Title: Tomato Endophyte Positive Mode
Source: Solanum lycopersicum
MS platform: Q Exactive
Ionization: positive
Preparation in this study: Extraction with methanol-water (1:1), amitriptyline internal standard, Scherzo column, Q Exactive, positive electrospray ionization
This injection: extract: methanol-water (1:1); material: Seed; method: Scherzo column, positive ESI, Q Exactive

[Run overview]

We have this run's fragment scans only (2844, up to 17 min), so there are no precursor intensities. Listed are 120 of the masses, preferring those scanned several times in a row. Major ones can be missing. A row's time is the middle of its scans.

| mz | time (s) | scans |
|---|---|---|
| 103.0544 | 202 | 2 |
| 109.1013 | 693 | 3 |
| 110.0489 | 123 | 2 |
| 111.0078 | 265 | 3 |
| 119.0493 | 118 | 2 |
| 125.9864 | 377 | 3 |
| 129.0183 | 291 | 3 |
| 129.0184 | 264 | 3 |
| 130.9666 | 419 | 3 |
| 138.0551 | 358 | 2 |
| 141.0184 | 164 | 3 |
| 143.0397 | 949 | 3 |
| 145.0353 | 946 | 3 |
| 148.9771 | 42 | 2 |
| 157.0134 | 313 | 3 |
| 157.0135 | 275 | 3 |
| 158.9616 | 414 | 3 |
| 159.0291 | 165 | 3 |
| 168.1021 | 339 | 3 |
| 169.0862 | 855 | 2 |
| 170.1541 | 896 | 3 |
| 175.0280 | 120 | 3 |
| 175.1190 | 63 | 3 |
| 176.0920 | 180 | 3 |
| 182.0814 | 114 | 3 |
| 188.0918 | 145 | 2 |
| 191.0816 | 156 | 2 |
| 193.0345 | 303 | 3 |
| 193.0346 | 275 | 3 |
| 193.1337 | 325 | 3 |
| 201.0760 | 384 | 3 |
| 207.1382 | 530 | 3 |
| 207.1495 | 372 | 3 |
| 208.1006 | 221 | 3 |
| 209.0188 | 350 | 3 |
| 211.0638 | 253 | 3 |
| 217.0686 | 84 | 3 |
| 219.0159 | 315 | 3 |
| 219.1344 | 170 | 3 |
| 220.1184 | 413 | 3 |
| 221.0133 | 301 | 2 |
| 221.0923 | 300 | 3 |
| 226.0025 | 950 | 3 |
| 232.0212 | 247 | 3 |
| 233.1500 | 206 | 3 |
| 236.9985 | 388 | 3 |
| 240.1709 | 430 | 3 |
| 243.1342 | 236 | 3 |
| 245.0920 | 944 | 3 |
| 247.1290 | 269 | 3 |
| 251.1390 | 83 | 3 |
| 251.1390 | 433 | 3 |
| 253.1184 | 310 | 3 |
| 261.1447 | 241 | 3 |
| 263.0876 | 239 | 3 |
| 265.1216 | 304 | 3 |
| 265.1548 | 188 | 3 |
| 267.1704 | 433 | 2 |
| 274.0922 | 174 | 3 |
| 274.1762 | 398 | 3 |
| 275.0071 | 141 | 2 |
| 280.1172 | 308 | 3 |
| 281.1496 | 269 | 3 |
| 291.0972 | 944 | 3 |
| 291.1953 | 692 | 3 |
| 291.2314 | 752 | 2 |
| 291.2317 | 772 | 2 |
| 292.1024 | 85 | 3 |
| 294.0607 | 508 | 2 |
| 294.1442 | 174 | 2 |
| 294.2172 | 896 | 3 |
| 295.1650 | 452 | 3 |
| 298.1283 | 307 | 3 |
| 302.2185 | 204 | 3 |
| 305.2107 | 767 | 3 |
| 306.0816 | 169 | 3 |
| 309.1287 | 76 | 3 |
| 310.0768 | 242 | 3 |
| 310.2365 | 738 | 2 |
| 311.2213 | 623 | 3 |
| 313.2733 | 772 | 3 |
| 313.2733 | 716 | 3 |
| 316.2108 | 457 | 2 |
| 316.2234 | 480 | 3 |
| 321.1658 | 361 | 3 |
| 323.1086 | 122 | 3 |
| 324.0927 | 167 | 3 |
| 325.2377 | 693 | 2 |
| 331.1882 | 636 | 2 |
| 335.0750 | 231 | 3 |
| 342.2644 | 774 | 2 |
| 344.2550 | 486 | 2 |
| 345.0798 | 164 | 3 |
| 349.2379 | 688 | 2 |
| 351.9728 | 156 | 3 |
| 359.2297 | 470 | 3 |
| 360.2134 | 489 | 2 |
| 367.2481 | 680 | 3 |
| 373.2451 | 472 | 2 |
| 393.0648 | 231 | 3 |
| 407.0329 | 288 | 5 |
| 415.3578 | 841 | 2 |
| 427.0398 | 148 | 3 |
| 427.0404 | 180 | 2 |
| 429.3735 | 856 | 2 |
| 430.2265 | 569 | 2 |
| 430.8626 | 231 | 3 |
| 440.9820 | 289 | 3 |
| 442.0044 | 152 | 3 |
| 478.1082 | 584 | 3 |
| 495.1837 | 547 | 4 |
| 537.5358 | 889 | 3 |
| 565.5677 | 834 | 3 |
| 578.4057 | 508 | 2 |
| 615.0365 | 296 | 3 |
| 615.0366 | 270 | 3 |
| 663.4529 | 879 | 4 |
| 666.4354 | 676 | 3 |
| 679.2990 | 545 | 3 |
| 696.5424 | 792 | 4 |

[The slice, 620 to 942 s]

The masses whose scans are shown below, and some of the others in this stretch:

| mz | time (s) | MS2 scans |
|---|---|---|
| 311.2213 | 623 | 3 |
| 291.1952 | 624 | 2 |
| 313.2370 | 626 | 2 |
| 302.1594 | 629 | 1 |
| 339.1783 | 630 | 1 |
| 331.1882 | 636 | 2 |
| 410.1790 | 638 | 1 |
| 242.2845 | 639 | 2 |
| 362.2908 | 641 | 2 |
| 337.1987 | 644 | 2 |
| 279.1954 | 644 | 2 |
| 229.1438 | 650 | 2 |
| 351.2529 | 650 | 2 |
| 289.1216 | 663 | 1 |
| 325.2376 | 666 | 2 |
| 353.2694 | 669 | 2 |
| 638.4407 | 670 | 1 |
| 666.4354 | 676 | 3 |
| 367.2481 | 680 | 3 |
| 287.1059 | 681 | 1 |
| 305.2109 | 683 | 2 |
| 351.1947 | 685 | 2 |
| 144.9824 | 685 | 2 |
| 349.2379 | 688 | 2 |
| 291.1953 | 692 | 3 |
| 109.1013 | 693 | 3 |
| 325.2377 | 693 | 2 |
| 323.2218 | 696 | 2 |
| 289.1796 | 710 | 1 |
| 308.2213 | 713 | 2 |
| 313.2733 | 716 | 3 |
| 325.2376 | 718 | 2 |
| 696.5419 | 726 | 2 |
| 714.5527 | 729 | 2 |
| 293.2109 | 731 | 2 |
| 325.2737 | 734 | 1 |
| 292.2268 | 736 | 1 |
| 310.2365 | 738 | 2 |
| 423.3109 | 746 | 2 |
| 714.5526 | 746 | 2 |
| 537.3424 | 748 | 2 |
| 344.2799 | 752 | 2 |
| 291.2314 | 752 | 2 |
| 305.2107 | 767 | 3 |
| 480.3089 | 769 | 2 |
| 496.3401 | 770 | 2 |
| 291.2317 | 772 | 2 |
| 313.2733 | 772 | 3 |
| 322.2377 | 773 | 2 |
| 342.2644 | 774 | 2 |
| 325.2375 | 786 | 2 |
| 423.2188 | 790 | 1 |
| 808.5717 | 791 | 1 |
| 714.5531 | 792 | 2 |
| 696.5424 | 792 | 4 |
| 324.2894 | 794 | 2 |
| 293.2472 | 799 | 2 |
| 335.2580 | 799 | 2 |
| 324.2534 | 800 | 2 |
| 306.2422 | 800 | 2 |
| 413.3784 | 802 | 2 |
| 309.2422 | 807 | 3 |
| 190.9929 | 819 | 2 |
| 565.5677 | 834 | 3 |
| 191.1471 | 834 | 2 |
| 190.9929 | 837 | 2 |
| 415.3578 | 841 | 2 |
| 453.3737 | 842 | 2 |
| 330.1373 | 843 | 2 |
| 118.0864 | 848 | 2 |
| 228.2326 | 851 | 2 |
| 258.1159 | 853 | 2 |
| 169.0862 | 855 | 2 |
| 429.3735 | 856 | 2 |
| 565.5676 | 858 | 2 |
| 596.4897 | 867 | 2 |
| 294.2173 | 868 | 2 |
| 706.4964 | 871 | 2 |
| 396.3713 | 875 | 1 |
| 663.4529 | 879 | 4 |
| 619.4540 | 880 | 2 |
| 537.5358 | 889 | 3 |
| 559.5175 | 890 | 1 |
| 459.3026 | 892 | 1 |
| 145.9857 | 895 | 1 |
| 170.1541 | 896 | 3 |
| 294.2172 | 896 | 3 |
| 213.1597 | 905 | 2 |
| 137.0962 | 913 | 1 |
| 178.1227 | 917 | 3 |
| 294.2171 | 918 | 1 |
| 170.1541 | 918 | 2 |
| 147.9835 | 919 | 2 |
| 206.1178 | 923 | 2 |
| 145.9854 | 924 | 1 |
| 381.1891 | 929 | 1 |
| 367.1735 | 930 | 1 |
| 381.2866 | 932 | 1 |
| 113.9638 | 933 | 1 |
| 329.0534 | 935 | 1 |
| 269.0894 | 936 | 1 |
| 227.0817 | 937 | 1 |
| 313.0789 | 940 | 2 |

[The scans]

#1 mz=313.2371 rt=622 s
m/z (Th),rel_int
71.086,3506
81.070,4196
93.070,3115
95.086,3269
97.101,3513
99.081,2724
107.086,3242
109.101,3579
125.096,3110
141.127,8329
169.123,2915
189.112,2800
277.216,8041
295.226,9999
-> Level 3: related to the [M+H-H2O]+ ion of 8-hydroxy-8-(3-octyloxiran-2-yl)octanoic acid, CCCCCCCCC1OC1C(O)CCCCCCC(=O)O, with +O (+15.9949 Da). 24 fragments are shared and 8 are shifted. That gives C18H33O4+. Treat the relationship as a lead only.
Assigned peaks: 71.086 C5H11+; 81.070 C6H9+; 93.070 C7H9+; 95.086 C7H11+; 97.101 C7H13+; 99.081 C6H11O+; 107.086 C8H11+; 109.101 C8H13+; 125.096 C8H13O+; 141.127 C9H17O+; 277.216 C18H29O2+; 295.226 C18H31O3+

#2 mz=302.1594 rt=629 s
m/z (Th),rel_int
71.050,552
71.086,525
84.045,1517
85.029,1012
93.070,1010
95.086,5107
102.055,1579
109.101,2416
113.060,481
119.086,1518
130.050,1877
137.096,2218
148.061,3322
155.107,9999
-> C14H24NO6+; most likely C14H23NO6 as [M+H]+. No structure assigned.
Assigned peaks: 71.050 C4H7O+; 71.086 C5H11+; 84.045 C4H6NO+; 85.029 C4H5O2+; 93.070 C7H9+; 95.086 C7H11+; 102.055 C4H8NO2+; 109.101 C8H13+; 113.060 C6H9O2+; 119.086 C9H11+; 130.050 C5H8NO3+; 137.096 C9H13O+; 148.061 C5H10NO4+; 155.107 C9H15O2+

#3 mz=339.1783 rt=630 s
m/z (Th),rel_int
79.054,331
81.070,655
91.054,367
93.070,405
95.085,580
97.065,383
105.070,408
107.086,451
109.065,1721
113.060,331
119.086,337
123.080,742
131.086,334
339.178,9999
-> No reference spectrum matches. Tentative formulas, best first: C16H28NaO6+, score 0.31. Small ions: 131.086 C10H11+, 123.080 C8H11O+, 119.086 C9H11+, 109.065 C7H9O+, 107.086 C8H11+, 105.070 C8H9+, 97.065 C6H9O+, 95.085 C7H11+, 93.070 C7H9+, 91.054 C7H7+, 81.070 C6H9+, 79.054 C6H7+.

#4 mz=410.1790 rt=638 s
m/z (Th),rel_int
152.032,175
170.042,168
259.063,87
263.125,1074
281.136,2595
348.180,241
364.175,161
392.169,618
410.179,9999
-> C18H29NNaO8+; most likely C18H29NO8 as [M+Na]+. No structure assigned. Class: Carboxylic acids and derivatives.
Assigned peaks: 152.032 C5H7NNaO3+; 170.042 C5H9NNaO4+; 263.125 C13H20NaO4+; 281.136 C13H22NaO5+; 348.180 C17H27NNaO5+; 364.175 C17H27NNaO6+; 392.169 C18H27NNaO7+; 410.179 precursor

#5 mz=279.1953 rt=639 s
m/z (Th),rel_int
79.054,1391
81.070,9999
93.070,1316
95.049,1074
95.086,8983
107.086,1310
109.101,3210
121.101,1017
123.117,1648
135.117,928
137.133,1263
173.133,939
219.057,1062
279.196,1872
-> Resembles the [M+H-H2O]+ spectrum of FA 17:2;O (m/z 265.2162); the precursor differs by +O -H2. 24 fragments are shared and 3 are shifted. Ion formula C17H27O3+. The link is tentative.
Assigned peaks: 79.054 C6H7+; 81.070 C6H9+; 93.070 C7H9+; 95.049 C6H7O+; 95.086 C7H11+; 107.086 C8H11+; 109.101 C8H13+; 121.101 C9H13+; 123.117 C9H15+; 135.117 C10H15+; 137.133 C10H17+; 173.133 C13H17+; 279.196 precursor

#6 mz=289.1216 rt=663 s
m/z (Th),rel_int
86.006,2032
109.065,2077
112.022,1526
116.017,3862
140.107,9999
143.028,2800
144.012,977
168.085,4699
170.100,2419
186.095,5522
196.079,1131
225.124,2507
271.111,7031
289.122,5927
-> Ion formula probably C12H21N2O4S+.
Assigned peaks: 86.006 C3H4NS+; 109.065 C7H9O+; 112.022 C5H6NS+; 116.017 C4H6NOS+; 140.107 C8H14NO+; 143.028 C5H7N2OS+; 144.012 C5H6NO2S+; 168.085 C9H14NS+; 170.100 C9H16NS+; 186.095 C9H16NOS+; 196.079 C10H14NOS+; 225.124 C11H17N2O3+; 271.111 C12H19N2O3S+; 289.122 precursor

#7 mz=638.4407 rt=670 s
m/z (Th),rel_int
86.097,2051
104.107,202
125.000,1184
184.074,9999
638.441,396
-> Composition C32H65NO9P+; not identified further.
Assigned peaks: 86.097 C5H12N+; 125.000 C2H6O4P+; 184.074 C5H15NO4P+; 638.441 precursor

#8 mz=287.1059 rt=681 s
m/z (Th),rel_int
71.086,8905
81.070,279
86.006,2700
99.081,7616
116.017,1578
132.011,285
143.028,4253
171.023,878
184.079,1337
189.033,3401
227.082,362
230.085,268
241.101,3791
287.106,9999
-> C12H19N2O4S+; most likely C12H18N2O4S as [M+H]+. No structure assigned.
Assigned peaks: 71.086 C5H11+; 86.006 C3H4NS+; 99.081 C6H11O+; 116.017 C4H6NOS+; 143.028 C5H7N2OS+; 171.023 C6H7N2O2S+; 184.079 C9H14NOS+; 189.033 C6H9N2O3S+; 241.101 C11H17N2O2S+; 287.106 precursor
Chance of each structure for C12H18N2O4S [M+H]+: CCCCCC(=O)C1=NC(C(=O)NCC(=O)O)CS1 (in silico), p=0.12; none of these, p=0.88

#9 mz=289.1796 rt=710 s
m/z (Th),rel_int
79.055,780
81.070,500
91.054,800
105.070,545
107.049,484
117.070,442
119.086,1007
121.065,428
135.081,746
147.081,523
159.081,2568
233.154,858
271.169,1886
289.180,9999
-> Level 3: related to the [M+H-H2O]+ ion of Prostaglandin A1, CCCCCC(O)C=CC1C=CC(=O)C1CCCCCCC(=O)O, with -C2H6 (-30.0470 Da). 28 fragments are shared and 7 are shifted. Ion formula C18H25O3+. The formula is firmer than the structure.
Assigned peaks: 79.055 C6H7+; 81.070 C6H9+; 91.054 C7H7+; 105.070 C8H9+; 107.049 C7H7O+; 117.070 C9H9+; 119.086 C9H11+; 121.065 C8H9O+; 135.081 C9H11O+; 147.081 C10H11O+; 159.081 C11H11O+; 271.169 C18H23O2+; 289.180 precursor

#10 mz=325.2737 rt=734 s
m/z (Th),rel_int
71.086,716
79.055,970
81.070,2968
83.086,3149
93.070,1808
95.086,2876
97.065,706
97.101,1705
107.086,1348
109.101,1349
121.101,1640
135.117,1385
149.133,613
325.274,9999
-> Composition C20H37O3+; not identified further. Class: Glycerolipids.
Assigned peaks: 71.086 C5H11+; 79.055 C6H7+; 81.070 C6H9+; 83.086 C6H11+; 93.070 C7H9+; 95.086 C7H11+; 97.065 C6H9O+; 97.101 C7H13+; 107.086 C8H11+; 109.101 C8H13+; 121.101 C9H13+; 135.117 C10H15+; 149.133 C11H17+; 325.274 precursor

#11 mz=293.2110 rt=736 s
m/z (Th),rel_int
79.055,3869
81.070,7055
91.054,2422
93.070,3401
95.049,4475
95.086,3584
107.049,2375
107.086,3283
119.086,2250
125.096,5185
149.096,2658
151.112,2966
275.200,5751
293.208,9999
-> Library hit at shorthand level: FA 18:2;O3 | C18H32O5 | [M+H-2H2O]+.
Assigned peaks: 79.055 C6H7+; 81.070 C6H9+; 91.054 C7H7+; 93.070 C7H9+; 95.049 C6H7O+; 95.086 C7H11+; 107.049 C7H7O+; 107.086 C8H11+; 119.086 C9H11+; 125.096 C8H13O+; 149.096 C10H13O+; 151.112 C10H15O+; 275.200 C18H27O2+

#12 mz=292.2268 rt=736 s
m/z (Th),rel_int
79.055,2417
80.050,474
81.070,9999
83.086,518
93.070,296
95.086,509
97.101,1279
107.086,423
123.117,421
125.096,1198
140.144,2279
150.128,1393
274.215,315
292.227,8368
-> Ion formula probably C18H30NO2+.
Assigned peaks: 79.055 C6H7+; 80.050 C5H6N+; 81.070 C6H9+; 83.086 C6H11+; 95.086 C7H11+; 97.101 C7H13+; 107.086 C8H11+; 123.117 C9H15+; 125.096 C8H13O+; 140.144 C9H18N+; 150.128 C10H16N+; 292.227 precursor

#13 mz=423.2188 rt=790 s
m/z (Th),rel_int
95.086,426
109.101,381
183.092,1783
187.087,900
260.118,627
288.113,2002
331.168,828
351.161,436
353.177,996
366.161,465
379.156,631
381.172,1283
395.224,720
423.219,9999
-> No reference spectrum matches. Tentative formulas, best first: C27H27N4O+, score 0.17. Mass differences fit CO to 395.224, C3H6 to 381.172. Small ions: 109.101 C8H13+, 95.086 C7H11+.

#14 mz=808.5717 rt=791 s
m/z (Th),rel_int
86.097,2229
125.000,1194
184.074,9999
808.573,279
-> [M+H]+ of C42H82NO11P; a weak lead is CCCCCCCCCCCCCCCC(=O)OCC(COP(=O)([O-])OCC[N+](C)(C)C)OC(=O)CCCCCCCC1OOC(CCCCCCCC)O1 or something close to it.
Assigned peaks: 86.097 C5H12N+; 125.000 C2H6O4P+; 184.074 C5H15NO4P+; 808.573 precursor
Chance of each structure for C42H82NO11P [M+H]+: CCCCCCCCCCCCCCCC(=O)OCC(COP(=O)([O-])OCC[N+](C)(C)C)OC(=O)CCCCCCCC1OOC(CCCCCCCC)O1, p=0.33; none of these, p=0.67

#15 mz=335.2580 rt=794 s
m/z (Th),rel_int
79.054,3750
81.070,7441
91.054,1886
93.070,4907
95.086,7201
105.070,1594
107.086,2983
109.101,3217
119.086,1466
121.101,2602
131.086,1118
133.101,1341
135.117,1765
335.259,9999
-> A weak lead: MG 18:3, C21H36O4, [M+H-H2O]+.
Assigned peaks: 79.054 C6H7+; 81.070 C6H9+; 91.054 C7H7+; 93.070 C7H9+; 95.086 C7H11+; 105.070 C8H9+; 107.086 C8H11+; 109.101 C8H13+; 119.086 C9H11+; 121.101 C9H13+; 131.086 C10H11+; 133.101 C10H13+; 135.117 C10H15+; 335.259 precursor

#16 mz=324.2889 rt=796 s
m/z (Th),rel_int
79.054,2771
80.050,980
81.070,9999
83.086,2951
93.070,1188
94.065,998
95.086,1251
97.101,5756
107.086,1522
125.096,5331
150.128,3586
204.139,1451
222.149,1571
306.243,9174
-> C20H38NO2+; most likely C20H37NO2 as [M+H]+. No structure assigned.
Assigned peaks: 79.054 C6H7+; 80.050 C5H6N+; 81.070 C6H9+; 83.086 C6H11+; 93.070 C7H9+; 94.065 C6H8N+; 95.086 C7H11+; 97.101 C7H13+; 107.086 C8H11+; 125.096 C8H13O+; 150.128 C10H16N+

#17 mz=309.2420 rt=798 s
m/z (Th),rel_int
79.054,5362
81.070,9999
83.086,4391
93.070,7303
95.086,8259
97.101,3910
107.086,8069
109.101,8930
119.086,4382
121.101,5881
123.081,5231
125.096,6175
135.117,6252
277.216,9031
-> A weak lead: MG 16:2, C19H34O4, [M+H-H2O]+.
Assigned peaks: 79.054 C6H7+; 81.070 C6H9+; 83.086 C6H11+; 93.070 C7H9+; 95.086 C7H11+; 97.101 C7H13+; 107.086 C8H11+; 109.101 C8H13+; 119.086 C9H11+; 121.101 C9H13+; 123.081 C8H11O+; 125.096 C8H13O+; 135.117 C10H15+; 277.216 C18H29O2+

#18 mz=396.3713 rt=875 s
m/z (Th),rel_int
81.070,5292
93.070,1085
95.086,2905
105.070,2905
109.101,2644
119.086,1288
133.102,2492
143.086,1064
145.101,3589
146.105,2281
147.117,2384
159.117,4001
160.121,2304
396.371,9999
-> Ion formula probably C29H47+. The selected precursor is its M+1 isotope peak.

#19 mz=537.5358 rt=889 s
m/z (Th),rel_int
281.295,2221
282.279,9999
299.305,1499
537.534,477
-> [M+H]+ of C34H68N2O2; probably N-[2-(hexadecanoylamino)ethyl]hexadecanamide, CCCCCCCCCCCCCCCC(=O)NCCNC(=O)CCCCCCCCCCCCCCC or a near isomer. Class: Fatty Acyls.
Assigned peaks: 281.295 C18H37N2+; 282.279 C18H36NO+; 299.305 C18H39N2O+; 537.534 precursor

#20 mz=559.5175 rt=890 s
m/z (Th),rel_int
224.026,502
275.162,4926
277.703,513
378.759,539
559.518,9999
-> Elutes with scan 19, and together they fit one molecule, C34H68N2O2, as [M+H]+ there and [M+Na]+ here. The ion is then C34H68N2NaO2+.

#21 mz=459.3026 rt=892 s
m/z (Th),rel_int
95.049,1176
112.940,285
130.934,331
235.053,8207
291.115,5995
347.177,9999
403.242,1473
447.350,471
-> C28H44O3P+; most likely C28H43O3P as [M+H]+. No structure assigned. Class: Benzene and substituted derivatives.
Assigned peaks: 235.053 C12H12O3P+; 291.115 C16H20O3P+; 347.177 C20H28O3P+; 403.242 C24H36O3P+
Chance of each structure for C28H43O3P [M+H]+: bis(2,4-ditert-butylphenyl) hydrogen phosphite, CC(C)(C)c1ccc(OP(O)Oc2ccc(C(C)(C)C)cc2C(C)(C)C)c(C(C)(C)C)c1, p=0.49; bis(3,5-ditert-butylphenyl) hydrogen phosphite, CC(C)(C)c1cc(OP(O)Oc2cc(C(C)(C)C)cc(C(C)(C)C)c2)cc(C(C)(C)C)c1, p=0.03; bis(3,4-ditert-butylphenyl) hydrogen phosphite, CC(C)(C)c1ccc(OP(O)Oc2ccc(C(C)(C)C)c(C(C)(C)C)c2)cc1C(C)(C)C, p=0.03; none of these, p=0.45

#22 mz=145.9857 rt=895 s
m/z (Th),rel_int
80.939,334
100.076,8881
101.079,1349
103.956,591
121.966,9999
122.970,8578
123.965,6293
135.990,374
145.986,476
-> Reads as inorganic or metal-containing ion.

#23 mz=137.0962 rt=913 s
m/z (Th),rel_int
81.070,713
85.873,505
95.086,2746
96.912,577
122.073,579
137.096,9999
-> C9H13O+; most likely C9H12O as [M+H]+. No structure assigned.
Assigned peaks: 81.070 C6H9+; 95.086 C7H11+; 122.073 C8H10O+•; 137.096 precursor
Chance of each structure for C9H12O [M+H]+: 3-ethylbicyclo[3.2.0]hept-3-en-6-one, CCC1=CC2C(=O)CC2C1, p=0.12; 4-Isopropylphenol, CC(C)c1ccc(O)cc1, p=0.06; 1-methylbicyclo[4.2.0]oct-2-en-7-one, CC12C=CCCC1C(=O)C2, p=0.05; none of these, p=0.77

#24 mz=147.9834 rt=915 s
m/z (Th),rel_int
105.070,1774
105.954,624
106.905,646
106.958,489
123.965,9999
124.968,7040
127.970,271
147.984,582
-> Reads as inorganic or metal-containing ion.

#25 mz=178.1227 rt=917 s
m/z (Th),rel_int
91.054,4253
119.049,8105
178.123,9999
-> Composition C11H16NO+; not identified further.
Assigned peaks: 91.054 C7H7+; 119.049 C8H7O+; 178.123 precursor
Chance of each structure for C11H16NO [M]+: trimethyl(phenacyl)azanium, C[N+](C)(C)CC(=O)c1ccccc1, p=0.28; (2-formylphenyl)methyl-trimethylazanium, C[N+](C)(C)Cc1ccccc1C=O, p=0.18; [(E)-2-(4-hydroxyphenyl)ethenyl]-trimethylazanium, C[N+](C)(C)C=Cc1ccc(O)cc1, p=0.13; trimethyl-(4-methylbenzoyl)azanium, Cc1ccc(C(=O)[N+](C)(C)C)cc1, p=0.05; none of these, p=0.36

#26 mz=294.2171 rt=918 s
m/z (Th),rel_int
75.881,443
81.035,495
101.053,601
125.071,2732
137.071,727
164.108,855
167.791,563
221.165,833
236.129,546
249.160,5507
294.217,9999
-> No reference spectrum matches. Tentative formulas, best first: C16H28N3O2+, score 0.32. Mass differences fit C2H7N to 249.160. Small ions: 164.108 C10H14NO+, 125.071 C6H9N2O+.

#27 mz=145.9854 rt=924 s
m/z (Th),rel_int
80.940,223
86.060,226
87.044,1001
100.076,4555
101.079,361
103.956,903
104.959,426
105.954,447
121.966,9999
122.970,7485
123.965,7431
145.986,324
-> Reads as inorganic or metal-containing ion.

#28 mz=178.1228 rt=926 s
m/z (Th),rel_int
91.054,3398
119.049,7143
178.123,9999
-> Composition C11H16NO+; not identified further.
Assigned peaks: 91.054 C7H7+; 119.049 C8H7O+; 178.123 precursor
Chance of each structure for C11H16NO [M]+: trimethyl(phenacyl)azanium, C[N+](C)(C)CC(=O)c1ccccc1, p=0.28; (2-formylphenyl)methyl-trimethylazanium, C[N+](C)(C)Cc1ccccc1C=O, p=0.18; [(E)-2-(4-hydroxyphenyl)ethenyl]-trimethylazanium, C[N+](C)(C)C=Cc1ccc(O)cc1, p=0.13; trimethyl-(4-methylbenzoyl)azanium, Cc1ccc(C(=O)[N+](C)(C)C)cc1, p=0.05; none of these, p=0.36

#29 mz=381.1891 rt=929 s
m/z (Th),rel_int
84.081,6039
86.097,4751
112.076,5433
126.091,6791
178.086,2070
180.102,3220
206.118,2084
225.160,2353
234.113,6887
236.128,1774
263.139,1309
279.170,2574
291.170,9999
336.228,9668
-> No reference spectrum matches. No confident formula. Small ions: 126.091 C7H12NO+, 112.076 C6H10NO+, 86.097 C5H12N+, 84.081 C5H10N+.

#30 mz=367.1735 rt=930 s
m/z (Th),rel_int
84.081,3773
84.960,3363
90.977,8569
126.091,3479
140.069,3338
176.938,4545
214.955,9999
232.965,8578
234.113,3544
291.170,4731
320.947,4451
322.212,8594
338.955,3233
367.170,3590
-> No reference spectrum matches. No confident formula. Small ions: 126.091 C7H12NO+, 84.081 C5H10N+.

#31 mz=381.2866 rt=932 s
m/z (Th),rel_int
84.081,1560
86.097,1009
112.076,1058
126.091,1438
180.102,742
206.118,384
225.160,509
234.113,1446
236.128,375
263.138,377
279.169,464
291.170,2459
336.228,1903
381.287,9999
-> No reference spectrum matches. Tentative formulas, best first: C20H37N4O3+, score 0.08. Mass differences fit C2H7N to 336.228. Small ions: 126.091 C7H12NO+, 112.076 C6H10NO+, 86.097 C5H12N+, 84.081 C5H10N+.

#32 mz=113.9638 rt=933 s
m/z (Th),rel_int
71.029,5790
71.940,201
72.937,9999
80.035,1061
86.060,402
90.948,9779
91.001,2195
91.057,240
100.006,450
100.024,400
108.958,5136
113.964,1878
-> Probably not a sample metabolite as such: iron adduct ion, FeC2H4NO+.

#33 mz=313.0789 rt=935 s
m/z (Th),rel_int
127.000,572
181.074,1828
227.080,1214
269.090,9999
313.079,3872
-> [M+Na]+ of C14H14N2O5; probably Malonyltryptophan, O=C(O)CC(=O)NC(Cc1c[nH]c2ccccc12)C(=O)O or a near isomer.
Assigned peaks: 127.000 C3H4NaO4+; 181.074 C10H10N2Na+; 227.080 C11H12N2NaO2+; 269.090 C13H14N2NaO3+; 313.079 precursor
Chance of each structure for C14H14N2O5 [M+Na]+: Malonyltryptophan, O=C(O)CC(=O)NC(Cc1c[nH]c2ccccc12)C(=O)O, p=0.47; none of these, p=0.53

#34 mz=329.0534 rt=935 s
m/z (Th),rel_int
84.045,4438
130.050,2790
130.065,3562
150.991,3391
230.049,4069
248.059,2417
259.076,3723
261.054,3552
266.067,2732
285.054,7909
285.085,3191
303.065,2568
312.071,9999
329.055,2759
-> Appears at about the same time as scan 33, and together they fit one molecule, C14H14N2O5, as [M+Na]+ there and [M+K]+ here. The ion is then C14H14KN2O5+.

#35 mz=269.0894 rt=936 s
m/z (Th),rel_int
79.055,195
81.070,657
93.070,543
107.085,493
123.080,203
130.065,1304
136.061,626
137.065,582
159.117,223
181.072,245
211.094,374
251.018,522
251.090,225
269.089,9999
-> Ion formula probably C13H14N2NaO3+. May be an in-source fragment.
Assigned peaks: 79.055 C6H7+; 81.070 C6H9+; 93.070 C7H9+; 107.085 C8H11+; 123.080 C8H11O+; 130.065 C9H8N+; 269.089 precursor

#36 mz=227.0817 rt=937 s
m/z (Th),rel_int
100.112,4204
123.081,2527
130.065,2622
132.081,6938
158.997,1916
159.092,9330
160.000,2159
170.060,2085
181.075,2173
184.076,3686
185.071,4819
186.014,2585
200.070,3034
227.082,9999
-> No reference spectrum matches. Tentative formulas, best first: C13H11N2O2+, score 0.87. Top candidate: [M+H]+ of C13H10N2O2. Assuming C13H11N2O2+: peaks explained: 200.070 C12H10NO2+, 185.071 C11H9N2O+, 184.076 C12H10NO+, 170.060 C11H8NO+, 130.065 C9H8N+. Mass differences fit HCN to 200.070, C2H2O to 185.071, HNCO to 184.076.

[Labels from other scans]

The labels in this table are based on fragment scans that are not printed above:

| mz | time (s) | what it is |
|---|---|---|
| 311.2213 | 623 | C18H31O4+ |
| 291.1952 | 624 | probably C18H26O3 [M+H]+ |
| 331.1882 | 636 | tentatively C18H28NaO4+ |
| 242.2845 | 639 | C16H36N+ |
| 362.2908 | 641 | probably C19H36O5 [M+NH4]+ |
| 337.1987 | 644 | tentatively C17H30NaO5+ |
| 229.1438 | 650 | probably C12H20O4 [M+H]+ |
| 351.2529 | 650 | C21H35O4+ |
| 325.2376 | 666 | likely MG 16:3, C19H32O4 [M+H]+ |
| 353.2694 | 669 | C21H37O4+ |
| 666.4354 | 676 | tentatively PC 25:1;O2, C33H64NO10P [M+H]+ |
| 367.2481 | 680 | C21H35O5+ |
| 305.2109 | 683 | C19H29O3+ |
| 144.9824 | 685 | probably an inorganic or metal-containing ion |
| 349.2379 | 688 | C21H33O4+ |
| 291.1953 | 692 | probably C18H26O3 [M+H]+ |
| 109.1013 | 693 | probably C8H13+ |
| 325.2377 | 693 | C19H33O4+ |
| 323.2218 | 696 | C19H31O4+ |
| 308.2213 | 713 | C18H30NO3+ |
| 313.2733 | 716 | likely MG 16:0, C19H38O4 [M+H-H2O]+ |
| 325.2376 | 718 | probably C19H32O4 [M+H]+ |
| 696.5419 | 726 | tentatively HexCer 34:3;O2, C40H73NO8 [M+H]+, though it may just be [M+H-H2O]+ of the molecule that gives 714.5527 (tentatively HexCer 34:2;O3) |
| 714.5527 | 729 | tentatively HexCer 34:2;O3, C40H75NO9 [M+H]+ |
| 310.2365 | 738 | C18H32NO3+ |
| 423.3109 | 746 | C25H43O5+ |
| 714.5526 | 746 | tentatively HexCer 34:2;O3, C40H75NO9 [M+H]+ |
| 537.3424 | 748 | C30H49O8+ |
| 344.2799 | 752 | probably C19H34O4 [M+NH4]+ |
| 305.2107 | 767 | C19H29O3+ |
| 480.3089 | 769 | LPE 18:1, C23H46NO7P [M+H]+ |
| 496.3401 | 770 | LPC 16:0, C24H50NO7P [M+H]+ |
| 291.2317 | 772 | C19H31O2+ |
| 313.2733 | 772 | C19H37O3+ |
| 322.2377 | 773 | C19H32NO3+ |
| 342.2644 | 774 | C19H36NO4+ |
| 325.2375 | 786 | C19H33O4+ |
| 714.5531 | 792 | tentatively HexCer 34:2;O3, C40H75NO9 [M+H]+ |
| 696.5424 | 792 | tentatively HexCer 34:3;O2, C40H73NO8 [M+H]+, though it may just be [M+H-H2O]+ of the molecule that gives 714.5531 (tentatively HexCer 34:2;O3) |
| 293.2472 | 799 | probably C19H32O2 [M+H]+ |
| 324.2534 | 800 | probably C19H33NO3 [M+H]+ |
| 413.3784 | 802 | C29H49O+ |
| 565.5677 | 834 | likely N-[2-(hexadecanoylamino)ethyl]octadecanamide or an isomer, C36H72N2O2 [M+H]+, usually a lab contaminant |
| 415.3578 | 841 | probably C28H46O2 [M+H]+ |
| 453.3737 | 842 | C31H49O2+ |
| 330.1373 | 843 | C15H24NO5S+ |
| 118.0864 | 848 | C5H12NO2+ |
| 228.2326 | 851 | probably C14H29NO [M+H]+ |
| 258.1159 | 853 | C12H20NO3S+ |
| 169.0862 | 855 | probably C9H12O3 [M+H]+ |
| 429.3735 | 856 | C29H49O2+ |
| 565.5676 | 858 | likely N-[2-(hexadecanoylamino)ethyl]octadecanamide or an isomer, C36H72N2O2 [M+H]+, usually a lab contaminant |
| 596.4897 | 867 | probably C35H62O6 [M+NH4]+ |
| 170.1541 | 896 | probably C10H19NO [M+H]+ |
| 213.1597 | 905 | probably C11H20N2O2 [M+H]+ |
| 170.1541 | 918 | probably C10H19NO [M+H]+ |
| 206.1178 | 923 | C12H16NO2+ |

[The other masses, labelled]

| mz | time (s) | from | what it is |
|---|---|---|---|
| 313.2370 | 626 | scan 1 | C18H33O4+ |
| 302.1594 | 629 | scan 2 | probably C14H23NO6 [M+H]+ |
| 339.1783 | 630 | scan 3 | unknown |
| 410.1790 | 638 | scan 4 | probably C18H29NO8 [M+Na]+ |
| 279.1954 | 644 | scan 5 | C17H27O3+ |
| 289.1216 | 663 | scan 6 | tentatively C12H21N2O4S+ |
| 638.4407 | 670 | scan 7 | C32H65NO9P+ |
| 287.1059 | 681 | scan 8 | probably C12H18N2O4S [M+H]+ |
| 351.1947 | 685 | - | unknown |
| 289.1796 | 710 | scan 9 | C18H25O3+ |
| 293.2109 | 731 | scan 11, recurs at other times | putatively FA 18:2;O3, C18H32O5 [M+H-2H2O]+ (perhaps background, or a peak's tail) |
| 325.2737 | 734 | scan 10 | C20H37O3+ |
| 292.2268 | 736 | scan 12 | tentatively C18H30NO2+ |
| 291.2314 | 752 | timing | probably [M+H-2H2O]+ of the molecule that gives 344.2799 (C19H34O4) |
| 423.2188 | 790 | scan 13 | unknown |
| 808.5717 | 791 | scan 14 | tentatively CCCCCCCCCCCCCCCC(=O)OCC(COP(=O)([O-])OCC[N+](C)(C)C)OC(=O)CCCCCCCC1OOC(CCCCCCCC)O1 or an isomer, C42H82NO11P [M+H]+ |
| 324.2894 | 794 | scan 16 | probably C20H37NO2 [M+H]+ |
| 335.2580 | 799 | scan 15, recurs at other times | tentatively MG 18:3, C21H36O4 [M+H-H2O]+ (perhaps background, or a peak's tail) |
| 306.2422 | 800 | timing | probably [M+H-H2O]+ of the molecule that gives 324.2534 (C19H33NO3) |
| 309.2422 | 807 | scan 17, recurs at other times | tentatively MG 16:2, C19H34O4 [M+H-H2O]+ (perhaps background, or a peak's tail) |
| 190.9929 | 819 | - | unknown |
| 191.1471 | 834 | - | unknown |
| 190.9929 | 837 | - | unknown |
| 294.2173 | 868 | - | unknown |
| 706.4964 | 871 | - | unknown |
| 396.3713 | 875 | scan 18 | perhaps an isotope peak of C29H47+ |
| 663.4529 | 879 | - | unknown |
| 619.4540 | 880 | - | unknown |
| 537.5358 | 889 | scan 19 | likely N-[2-(hexadecanoylamino)ethyl]hexadecanamide or an isomer, C34H68N2O2 [M+H]+, usually a lab contaminant |
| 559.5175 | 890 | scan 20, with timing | probably [M+Na]+ of the molecule that gives 537.5358 (likely N-[2-(hexadecanoylamino)ethyl]hexadecanamide or an isomer), usually a lab contaminant |
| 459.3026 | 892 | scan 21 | probably C28H43O3P [M+H]+ |
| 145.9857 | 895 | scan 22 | probably an inorganic or metal-containing ion |
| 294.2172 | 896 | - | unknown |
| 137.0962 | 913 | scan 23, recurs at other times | probably C9H12O [M+H]+ (perhaps background, or a peak's tail) |
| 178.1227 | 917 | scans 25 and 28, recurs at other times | C11H16NO+ (perhaps background, or a peak's tail) |
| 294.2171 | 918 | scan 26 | unknown |
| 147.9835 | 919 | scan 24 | probably an inorganic or metal-containing ion |
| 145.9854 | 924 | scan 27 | probably an inorganic or metal-containing ion |
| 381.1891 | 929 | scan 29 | unknown |
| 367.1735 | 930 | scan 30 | unknown |
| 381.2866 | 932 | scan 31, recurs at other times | unknown (perhaps background, or a peak's tail) |
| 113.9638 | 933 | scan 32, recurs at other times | probably an iron adduct ion (perhaps background, or a peak's tail) |
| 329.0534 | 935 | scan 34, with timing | probably [M+K]+ of the molecule that gives 313.0789 (likely Malonyltryptophan or an isomer) |
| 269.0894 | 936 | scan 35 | tentatively C13H14N2NaO3+ |
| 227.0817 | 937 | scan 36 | unknown |
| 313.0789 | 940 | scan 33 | likely Malonyltryptophan or an isomer, C14H14N2O5 [M+Na]+ |

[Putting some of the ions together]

- At 752 s, 2 masses probably come from one molecule, C19H34O4: 344.2799 [M+NH4]+ and 291.2314 [M+H-2H2O]+.
- At 800 s, 2 masses probably come from one molecule, C19H33NO3: 324.2534 [M+H]+ and 306.2422 [M+H-H2O]+.
- At 889 s, 2 masses probably come from one molecule, likely N-[2-(hexadecanoylamino)ethyl]hexadecanamide or an isomer (C34H68N2O2), usually a lab contaminant: 537.5358 [M+H]+ and 559.5175 [M+Na]+.
- At 940 s, 2 masses probably come from one molecule, likely Malonyltryptophan or an isomer (C14H14N2O5): 313.0789 [M+Na]+ and 329.0534 [M+K]+.